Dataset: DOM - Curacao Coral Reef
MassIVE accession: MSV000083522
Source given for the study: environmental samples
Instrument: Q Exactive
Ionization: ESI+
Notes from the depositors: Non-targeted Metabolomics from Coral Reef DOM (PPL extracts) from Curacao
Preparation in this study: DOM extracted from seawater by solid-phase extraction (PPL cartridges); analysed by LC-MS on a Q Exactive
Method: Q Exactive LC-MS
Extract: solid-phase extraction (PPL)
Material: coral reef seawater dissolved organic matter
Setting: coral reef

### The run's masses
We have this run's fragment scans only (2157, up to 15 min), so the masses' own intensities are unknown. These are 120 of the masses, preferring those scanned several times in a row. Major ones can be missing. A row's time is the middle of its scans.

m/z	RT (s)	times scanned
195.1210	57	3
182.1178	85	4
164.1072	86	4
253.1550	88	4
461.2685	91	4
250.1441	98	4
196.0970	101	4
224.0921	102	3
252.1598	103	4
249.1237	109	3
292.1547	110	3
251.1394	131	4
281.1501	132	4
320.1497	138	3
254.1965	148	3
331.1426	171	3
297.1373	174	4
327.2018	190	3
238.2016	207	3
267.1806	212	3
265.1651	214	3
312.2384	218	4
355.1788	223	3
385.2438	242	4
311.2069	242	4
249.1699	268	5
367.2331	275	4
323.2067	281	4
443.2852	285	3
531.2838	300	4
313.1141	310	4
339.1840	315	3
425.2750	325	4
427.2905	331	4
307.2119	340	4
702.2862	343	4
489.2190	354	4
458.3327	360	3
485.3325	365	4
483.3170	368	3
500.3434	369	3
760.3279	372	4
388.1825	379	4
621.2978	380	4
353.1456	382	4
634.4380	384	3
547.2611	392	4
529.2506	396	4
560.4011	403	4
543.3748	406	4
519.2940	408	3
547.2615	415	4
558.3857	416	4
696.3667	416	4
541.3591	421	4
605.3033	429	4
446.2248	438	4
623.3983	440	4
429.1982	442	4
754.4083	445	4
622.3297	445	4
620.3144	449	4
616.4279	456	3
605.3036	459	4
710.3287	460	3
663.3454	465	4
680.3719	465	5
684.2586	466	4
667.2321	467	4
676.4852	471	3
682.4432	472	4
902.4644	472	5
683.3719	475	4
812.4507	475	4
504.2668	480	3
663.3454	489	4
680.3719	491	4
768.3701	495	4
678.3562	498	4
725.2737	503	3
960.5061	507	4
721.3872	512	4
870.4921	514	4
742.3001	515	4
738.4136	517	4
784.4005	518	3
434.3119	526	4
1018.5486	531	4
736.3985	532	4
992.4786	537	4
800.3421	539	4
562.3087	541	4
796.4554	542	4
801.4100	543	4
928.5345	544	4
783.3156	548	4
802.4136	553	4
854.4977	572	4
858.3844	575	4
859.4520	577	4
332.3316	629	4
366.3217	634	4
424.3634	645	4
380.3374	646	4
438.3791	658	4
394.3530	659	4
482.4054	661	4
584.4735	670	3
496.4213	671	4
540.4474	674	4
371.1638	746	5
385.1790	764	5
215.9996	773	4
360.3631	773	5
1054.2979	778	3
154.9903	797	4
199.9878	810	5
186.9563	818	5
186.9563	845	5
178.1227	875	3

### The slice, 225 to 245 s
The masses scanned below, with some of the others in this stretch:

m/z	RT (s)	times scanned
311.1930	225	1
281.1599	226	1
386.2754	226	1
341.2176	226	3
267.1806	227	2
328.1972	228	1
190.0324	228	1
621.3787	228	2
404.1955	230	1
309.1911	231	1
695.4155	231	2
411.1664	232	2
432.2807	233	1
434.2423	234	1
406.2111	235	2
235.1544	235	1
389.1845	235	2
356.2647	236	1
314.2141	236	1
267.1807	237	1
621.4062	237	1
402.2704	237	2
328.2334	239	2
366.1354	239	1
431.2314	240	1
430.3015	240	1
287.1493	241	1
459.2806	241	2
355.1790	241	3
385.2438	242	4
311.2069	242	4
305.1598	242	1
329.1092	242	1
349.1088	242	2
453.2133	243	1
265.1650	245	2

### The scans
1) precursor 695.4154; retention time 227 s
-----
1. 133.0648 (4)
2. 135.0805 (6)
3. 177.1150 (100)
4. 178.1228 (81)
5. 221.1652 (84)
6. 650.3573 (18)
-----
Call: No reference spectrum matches. No confident formula. Mass differences fit C2H7N to 650.3573. Fragments with one fitting formula: 135.0805 C9H11O+.

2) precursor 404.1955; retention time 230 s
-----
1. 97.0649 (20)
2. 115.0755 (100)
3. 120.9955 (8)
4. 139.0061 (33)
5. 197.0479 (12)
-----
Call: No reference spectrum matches. Ranked ion formulas (unconfirmed): C15H34NO9S+ 0.11. Fragments with one fitting formula: 115.0755 C6H11O2+, 97.0649 C6H9O+.

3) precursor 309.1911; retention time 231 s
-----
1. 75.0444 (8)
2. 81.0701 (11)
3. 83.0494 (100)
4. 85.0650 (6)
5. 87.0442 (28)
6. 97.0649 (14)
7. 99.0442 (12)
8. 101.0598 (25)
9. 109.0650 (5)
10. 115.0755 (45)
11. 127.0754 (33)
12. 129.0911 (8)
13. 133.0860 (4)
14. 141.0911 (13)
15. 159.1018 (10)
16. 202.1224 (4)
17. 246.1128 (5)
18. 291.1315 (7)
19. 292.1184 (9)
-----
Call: Ion C14H29O7+, likely [M+H]+ of C14H28O7; structure open.
Peaks: 75.0444 C3H7O2+; 81.0701 C6H9+; 83.0494 C5H7O+; 85.0650 C5H9O+; 87.0442 C4H7O2+; 97.0649 C6H9O+; 99.0442 C5H7O2+; 101.0598 C5H9O2+; 109.0650 C7H9O+; 115.0755 C6H11O2+; 127.0754 C7H11O2+; 129.0911 C7H13O2+; 133.0860 C6H13O3+; 141.0911 C8H13O2+; 159.1018 C8H15O3+

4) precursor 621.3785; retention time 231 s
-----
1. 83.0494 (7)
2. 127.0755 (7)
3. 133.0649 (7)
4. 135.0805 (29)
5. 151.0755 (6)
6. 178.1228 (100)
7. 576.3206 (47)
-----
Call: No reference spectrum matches. No confident formula. Mass differences fit C2H7N to 576.3206. Fragments with one fitting formula: 151.0755 C9H11O2+, 135.0805 C9H11O+, 127.0755 C7H11O2+, 83.0494 C5H7O+.

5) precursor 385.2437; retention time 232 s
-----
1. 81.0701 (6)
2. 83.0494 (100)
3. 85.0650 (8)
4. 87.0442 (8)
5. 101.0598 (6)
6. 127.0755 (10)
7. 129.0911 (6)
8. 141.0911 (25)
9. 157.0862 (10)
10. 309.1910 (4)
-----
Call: Ion C17H37O9+, likely [M+H]+ of C17H36O9; structure open.
Peaks: 81.0701 C6H9+; 83.0494 C5H7O+; 85.0650 C5H9O+; 87.0442 C4H7O2+; 101.0598 C5H9O2+; 127.0755 C7H11O2+; 129.0911 C7H13O2+; 141.0911 C8H13O2+; 157.0862 C8H13O3+; 309.1910 C14H29O7+ (C3H8O2 lost)

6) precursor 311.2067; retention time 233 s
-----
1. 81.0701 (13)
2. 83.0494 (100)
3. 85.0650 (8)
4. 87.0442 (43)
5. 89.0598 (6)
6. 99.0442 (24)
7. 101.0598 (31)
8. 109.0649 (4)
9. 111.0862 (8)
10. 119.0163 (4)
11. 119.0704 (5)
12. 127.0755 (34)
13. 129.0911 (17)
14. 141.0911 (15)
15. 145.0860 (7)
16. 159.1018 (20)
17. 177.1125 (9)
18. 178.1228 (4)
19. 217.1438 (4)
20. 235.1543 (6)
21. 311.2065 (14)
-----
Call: Ion formula probably C14H31O7+. A better scan would help confirm this.
Peaks: 81.0701 C6H9+; 83.0494 C5H7O+; 85.0650 C5H9O+; 87.0442 C4H7O2+; 89.0598 C4H9O2+; 99.0442 C5H7O2+; 101.0598 C5H9O2+; 109.0649 C7H9O+; 119.0704 C5H11O3+; 127.0755 C7H11O2+; 129.0911 C7H13O2+; 141.0911 C8H13O2+; 145.0860 C7H13O3+; 159.1018 C8H15O3+; 177.1125 C8H17O4+; 217.1438 C11H21O4+; 235.1543 C11H23O5+ (C3H8O2 lost); 311.2065 precursor

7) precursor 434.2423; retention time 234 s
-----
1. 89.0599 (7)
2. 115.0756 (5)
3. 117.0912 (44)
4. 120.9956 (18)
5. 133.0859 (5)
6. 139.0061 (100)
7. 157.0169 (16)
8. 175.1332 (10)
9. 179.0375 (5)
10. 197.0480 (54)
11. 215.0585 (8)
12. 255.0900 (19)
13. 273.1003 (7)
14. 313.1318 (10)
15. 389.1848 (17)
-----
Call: Ion formula probably C17H40NO9S+.
Peaks: 89.0599 C4H9O2+; 115.0756 C6H11O2+; 117.0912 C6H13O2+; 120.9956 C3H5O3S+; 133.0859 C6H13O3+; 139.0061 C3H7O4S+; 157.0169 C3H9O5S+; 175.1332 C9H19O3+; 179.0375 C6H11O4S+; 197.0480 C6H13O5S+; 215.0585 C6H15O6S+; 273.1003 C9H21O7S+; 389.1848 C15H33O9S+ (C2H7N lost)

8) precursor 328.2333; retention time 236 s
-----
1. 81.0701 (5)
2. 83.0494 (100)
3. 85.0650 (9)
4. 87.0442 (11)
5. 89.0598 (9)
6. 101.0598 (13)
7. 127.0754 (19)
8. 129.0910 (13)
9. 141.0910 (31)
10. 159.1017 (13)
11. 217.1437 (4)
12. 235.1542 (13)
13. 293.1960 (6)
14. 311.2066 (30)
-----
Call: Tentatively CC(O)COCC(CO)(COCC(C)O)COCC(C)O or a related isomer (C14H30O7, [M+NH4]+).
Peaks: 81.0701 C6H9+; 83.0494 C5H7O+; 85.0650 C5H9O+; 87.0442 C4H7O2+; 89.0598 C4H9O2+; 101.0598 C5H9O2+; 127.0754 C7H11O2+; 129.0910 C7H13O2+; 141.0910 C8H13O2+; 159.1017 C8H15O3+; 217.1437 C11H21O4+; 235.1542 C11H23O5+; 293.1960 C14H29O6+ (H2O + NH3 lost); 311.2066 C14H31O7+ (NH3 lost)
Ranked candidates for C14H30O7 [M+NH4]+: CC(O)COCC(CO)(COCC(C)O)COCC(C)O, p=27%; OCCCOCC(CO)(COCCCO)COCCCO, p=4%; not listed, p=69%

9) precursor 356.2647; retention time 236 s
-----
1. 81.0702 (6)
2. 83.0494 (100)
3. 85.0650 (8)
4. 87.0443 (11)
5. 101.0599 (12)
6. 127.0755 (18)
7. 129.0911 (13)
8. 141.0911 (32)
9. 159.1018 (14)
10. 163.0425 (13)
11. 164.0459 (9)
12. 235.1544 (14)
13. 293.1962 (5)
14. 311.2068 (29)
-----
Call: Ion C16H38NO7+, likely [M+NH4]+ of C16H34O7; structure open.
Peaks: 81.0702 C6H9+; 83.0494 C5H7O+; 85.0650 C5H9O+; 87.0443 C4H7O2+; 101.0599 C5H9O2+; 127.0755 C7H11O2+; 129.0911 C7H13O2+; 141.0911 C8H13O2+; 159.1018 C8H15O3+; 293.1962 C14H29O6+; 311.2068 C14H31O7+ (C2H7N lost)

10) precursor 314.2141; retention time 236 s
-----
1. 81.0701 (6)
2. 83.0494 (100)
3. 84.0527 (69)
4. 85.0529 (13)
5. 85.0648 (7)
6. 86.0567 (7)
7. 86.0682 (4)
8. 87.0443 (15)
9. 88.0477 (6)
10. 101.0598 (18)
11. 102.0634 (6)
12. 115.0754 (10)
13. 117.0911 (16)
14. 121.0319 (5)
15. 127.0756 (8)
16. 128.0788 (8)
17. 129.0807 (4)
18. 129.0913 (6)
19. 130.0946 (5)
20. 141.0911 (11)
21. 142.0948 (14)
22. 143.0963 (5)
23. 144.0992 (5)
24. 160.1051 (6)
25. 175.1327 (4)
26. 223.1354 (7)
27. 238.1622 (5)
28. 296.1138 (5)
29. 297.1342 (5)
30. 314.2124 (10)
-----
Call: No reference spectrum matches. No confident formula. Fragments with one fitting formula: 141.0911 C8H13O2+, 129.0913 C7H13O2+, 127.0756 C7H11O2+, 117.0911 C6H13O2+, 115.0754 C6H11O2+, 101.0598 C5H9O2+, 87.0443 C4H7O2+, 85.0648 C5H9O+, 83.0494 C5H7O+, 81.0701 C6H9+.

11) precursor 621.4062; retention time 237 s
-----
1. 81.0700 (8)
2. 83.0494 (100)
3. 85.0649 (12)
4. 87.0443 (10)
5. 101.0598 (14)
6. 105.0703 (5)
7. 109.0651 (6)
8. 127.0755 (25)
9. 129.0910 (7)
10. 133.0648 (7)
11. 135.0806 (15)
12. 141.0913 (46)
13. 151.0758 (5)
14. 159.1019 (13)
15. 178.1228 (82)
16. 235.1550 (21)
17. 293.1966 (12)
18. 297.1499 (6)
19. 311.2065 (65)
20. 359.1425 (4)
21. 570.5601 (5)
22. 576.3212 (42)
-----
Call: Appears at about the same time as scan 8, and the two masses fit one molecule, C14H30O7, as [M+NH4]+ there and [2M+H]+ here. So this ion is probably C28H61O14+.
Peaks: 81.0700 C6H9+; 83.0494 C5H7O+; 85.0649 C5H9O+; 87.0443 C4H7O2+; 101.0598 C5H9O2+; 105.0703 C8H9+; 109.0651 C7H9O+; 127.0755 C7H11O2+; 129.0910 C7H13O2+; 133.0648 C9H9O+; 135.0806 C9H11O+; 141.0913 C8H13O2+; 151.0758 C9H11O2+; 159.1019 C8H15O3+; 235.1550 C11H23O5+; 293.1966 C14H29O6+; 311.2065 C14H31O7+

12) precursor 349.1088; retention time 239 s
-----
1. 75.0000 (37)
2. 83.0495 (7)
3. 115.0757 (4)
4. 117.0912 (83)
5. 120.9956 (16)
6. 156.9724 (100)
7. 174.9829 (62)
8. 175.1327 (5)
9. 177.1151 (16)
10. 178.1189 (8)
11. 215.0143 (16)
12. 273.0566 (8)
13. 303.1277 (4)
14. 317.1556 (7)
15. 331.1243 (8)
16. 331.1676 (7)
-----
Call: Reads as calcium adduct ion (CaC14H26O5Cl+).

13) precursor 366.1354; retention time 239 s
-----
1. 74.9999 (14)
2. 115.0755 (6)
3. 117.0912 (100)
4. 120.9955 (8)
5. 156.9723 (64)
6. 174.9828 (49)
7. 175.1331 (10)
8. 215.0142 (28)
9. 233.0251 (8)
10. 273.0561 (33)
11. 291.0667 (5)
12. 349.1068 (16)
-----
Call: Reads as calcium adduct ion (CaC14H29NO5Cl+).

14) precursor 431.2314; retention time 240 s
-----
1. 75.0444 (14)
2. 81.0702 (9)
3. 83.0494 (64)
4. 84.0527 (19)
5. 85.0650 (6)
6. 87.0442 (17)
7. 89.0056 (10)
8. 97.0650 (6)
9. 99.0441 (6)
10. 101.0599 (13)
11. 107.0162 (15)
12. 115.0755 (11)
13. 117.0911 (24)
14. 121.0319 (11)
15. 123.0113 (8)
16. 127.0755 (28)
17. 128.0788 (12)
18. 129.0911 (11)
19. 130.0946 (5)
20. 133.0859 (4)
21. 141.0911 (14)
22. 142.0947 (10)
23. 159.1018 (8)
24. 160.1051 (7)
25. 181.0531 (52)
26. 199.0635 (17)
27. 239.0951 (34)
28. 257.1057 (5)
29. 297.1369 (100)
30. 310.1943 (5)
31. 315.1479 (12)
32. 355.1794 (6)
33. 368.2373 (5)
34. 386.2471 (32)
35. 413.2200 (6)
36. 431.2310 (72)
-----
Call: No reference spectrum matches. Ranked ion formulas (unconfirmed): C18H39O9S+ 0.14. Fragments with one fitting formula: 159.1018 C8H15O3+, 141.0911 C8H13O2+, 129.0911 C7H13O2+, 127.0755 C7H11O2+, 117.0911 C6H13O2+, 115.0755 C6H11O2+, 101.0599 C5H9O2+, 99.0441 C5H7O2+, 97.0650 C6H9O+, 87.0442 C4H7O2+, 85.0650 C5H9O+, 83.0494 C5H7O+, 81.0702 C6H9+, 75.0444 C3H7O2+.

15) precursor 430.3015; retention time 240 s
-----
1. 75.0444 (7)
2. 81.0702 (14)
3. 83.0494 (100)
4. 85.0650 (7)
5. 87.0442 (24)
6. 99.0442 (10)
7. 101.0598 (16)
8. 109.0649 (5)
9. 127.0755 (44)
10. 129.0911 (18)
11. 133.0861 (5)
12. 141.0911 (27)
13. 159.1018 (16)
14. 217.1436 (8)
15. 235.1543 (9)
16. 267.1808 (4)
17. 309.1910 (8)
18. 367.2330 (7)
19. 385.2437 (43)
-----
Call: Ion formula probably C19H44NO9+.
Peaks: 75.0444 C3H7O2+; 81.0702 C6H9+; 83.0494 C5H7O+; 85.0650 C5H9O+; 87.0442 C4H7O2+; 99.0442 C5H7O2+; 101.0598 C5H9O2+; 109.0649 C7H9O+; 127.0755 C7H11O2+; 129.0911 C7H13O2+; 133.0861 C6H13O3+; 141.0911 C8H13O2+; 159.1018 C8H15O3+; 217.1436 C11H21O4+; 235.1543 C11H23O5+; 267.1808 C12H27O6+; 367.2330 C17H35O8+; 385.2437 C17H37O9+ (C2H7N lost)

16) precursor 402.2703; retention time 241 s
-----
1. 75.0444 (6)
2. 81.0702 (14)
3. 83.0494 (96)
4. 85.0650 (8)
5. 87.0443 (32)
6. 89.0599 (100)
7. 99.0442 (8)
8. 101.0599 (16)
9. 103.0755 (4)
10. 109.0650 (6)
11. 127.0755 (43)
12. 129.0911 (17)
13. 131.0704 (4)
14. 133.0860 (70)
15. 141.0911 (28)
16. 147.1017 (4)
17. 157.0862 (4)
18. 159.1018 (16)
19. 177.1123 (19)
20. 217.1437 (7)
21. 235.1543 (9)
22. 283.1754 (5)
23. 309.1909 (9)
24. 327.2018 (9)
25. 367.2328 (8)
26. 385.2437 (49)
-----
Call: Appears at about the same time as scan 5, and together they fit one molecule, C17H36O9, as [M+H]+ there and [M+NH4]+ here. That would make the ion C17H40NO9+.
Peaks: 75.0444 C3H7O2+; 81.0702 C6H9+; 83.0494 C5H7O+; 85.0650 C5H9O+; 87.0443 C4H7O2+; 89.0599 C4H9O2+; 99.0442 C5H7O2+; 101.0599 C5H9O2+; 103.0755 C5H11O2+; 109.0650 C7H9O+; 127.0755 C7H11O2+; 129.0911 C7H13O2+; 131.0704 C6H11O3+; 133.0860 C6H13O3+; 141.0911 C8H13O2+; 147.1017 C7H15O3+; 157.0862 C8H13O3+; 159.1018 C8H15O3+; 177.1123 C8H17O4+; 217.1437 C11H21O4+; 283.1754 C12H27O7+; 309.1909 C14H29O7+; 327.2018 C14H31O8+ (C3H9NO lost); 367.2328 C17H35O8+ (H2O + NH3 lost); 385.2437 C17H37O9+ (NH3 lost)
Ranked candidates for C17H36O9 [M+NH4]+: COCCOCCOCCOCCOCCOCCOCCOCCO, p=38%; not listed, p=62%

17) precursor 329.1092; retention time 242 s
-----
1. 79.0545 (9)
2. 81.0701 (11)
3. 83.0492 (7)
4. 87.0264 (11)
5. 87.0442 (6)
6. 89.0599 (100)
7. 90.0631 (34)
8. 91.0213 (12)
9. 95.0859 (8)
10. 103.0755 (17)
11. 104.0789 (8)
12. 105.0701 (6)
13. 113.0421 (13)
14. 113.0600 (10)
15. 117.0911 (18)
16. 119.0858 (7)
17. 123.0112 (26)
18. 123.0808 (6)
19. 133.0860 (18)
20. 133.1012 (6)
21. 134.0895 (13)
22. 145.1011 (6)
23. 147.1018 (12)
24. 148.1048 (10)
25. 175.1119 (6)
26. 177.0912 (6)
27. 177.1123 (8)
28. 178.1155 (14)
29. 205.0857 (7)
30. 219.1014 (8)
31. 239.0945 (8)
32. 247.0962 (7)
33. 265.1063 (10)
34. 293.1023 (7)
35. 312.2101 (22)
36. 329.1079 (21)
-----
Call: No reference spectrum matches. No confident formula. Fragments with one fitting formula: 147.1018 C7H15O3+, 145.1011 C11H13+, 133.1012 C10H13+, 133.0860 C6H13O3+, 123.0808 C8H11O+, 119.0858 C9H11+, 117.0911 C6H13O2+, 113.0600 C6H9O2+, 105.0701 C8H9+, 103.0755 C5H11O2+, 95.0859 C7H11+, 89.0599 C4H9O2+, 87.0442 C4H7O2+, 83.0492 C5H7O+, 81.0701 C6H9+, 79.0545 C6H7+. Commonly read as 133.0860 (polyethylene glycol unit), 89.0599 (polyethylene glycol unit), though other structures fit.

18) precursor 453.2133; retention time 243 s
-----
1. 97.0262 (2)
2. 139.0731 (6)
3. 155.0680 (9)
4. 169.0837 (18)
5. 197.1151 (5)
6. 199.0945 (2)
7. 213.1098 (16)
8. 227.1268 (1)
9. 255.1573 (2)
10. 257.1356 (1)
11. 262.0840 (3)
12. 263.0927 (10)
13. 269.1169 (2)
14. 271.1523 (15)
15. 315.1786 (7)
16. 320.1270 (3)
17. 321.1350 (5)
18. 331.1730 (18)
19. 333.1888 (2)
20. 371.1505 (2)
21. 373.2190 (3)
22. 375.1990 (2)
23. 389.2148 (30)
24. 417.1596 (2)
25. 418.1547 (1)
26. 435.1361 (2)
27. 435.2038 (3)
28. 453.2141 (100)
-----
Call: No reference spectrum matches. No confident formula.

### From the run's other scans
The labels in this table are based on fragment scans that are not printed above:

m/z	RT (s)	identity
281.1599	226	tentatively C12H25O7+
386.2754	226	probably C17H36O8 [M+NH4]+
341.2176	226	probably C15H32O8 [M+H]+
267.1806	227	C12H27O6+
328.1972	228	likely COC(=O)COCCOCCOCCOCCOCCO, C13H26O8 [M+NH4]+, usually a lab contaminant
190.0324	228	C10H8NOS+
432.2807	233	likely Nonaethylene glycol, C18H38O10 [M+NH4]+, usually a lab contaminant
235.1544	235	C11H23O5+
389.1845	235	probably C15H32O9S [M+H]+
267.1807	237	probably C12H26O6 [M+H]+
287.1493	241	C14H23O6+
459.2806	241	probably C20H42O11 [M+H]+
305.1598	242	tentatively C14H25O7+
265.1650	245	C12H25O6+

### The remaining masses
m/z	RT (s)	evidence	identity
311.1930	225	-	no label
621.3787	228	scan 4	no label
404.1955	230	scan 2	no label
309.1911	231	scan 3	probably C14H28O7 [M+H]+
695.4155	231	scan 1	no label
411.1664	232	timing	probably [M+Na]+ of the molecule that gives 389.1845 (C15H32O9S)
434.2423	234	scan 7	tentatively C17H40NO9S+
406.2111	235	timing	probably [M+NH4]+ of the molecule that gives 389.1845 (C15H32O9S)
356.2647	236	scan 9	probably C16H34O7 [M+NH4]+
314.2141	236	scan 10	no label
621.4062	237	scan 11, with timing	probably [2M+H]+ of the molecule that gives 328.2334 (tentatively CC(O)COCC(CO)(COCC(C)O)COCC(C)O or an isomer), usually a lab contaminant
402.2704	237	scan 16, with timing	probably [M+NH4]+ of the molecule that gives 385.2438 (C17H36O9)
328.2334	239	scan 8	tentatively CC(O)COCC(CO)(COCC(C)O)COCC(C)O or an isomer, C14H30O7 [M+NH4]+, usually a lab contaminant
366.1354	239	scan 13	probably a calcium adduct ion
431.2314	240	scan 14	no label
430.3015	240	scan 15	tentatively C19H44NO9+
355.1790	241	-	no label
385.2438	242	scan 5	probably C17H36O9 [M+H]+
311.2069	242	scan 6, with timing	probably [M+H]+ of the molecule that gives 328.2334 (tentatively CC(O)COCC(CO)(COCC(C)O)COCC(C)O or an isomer), usually a lab contaminant
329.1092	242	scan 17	no label
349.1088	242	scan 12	probably a calcium adduct ion
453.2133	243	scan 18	no label

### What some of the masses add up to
- At 235 s, 3 masses probably come from one molecule, C15H32O9S: 389.1845 [M+H]+, 411.1664 [M+Na]+ and 406.2111 [M+NH4]+.
- At 239 s, 3 masses probably come from one molecule, tentatively CC(O)COCC(CO)(COCC(C)O)COCC(C)O or an isomer (C14H30O7), usually a lab contaminant: 328.2334 [M+NH4]+, 311.2069 [M+H]+ and 621.4062 [2M+H]+.
- At 242 s, 2 masses probably come from one molecule, C17H36O9: 385.2438 [M+H]+ and 402.2704 [M+NH4]+.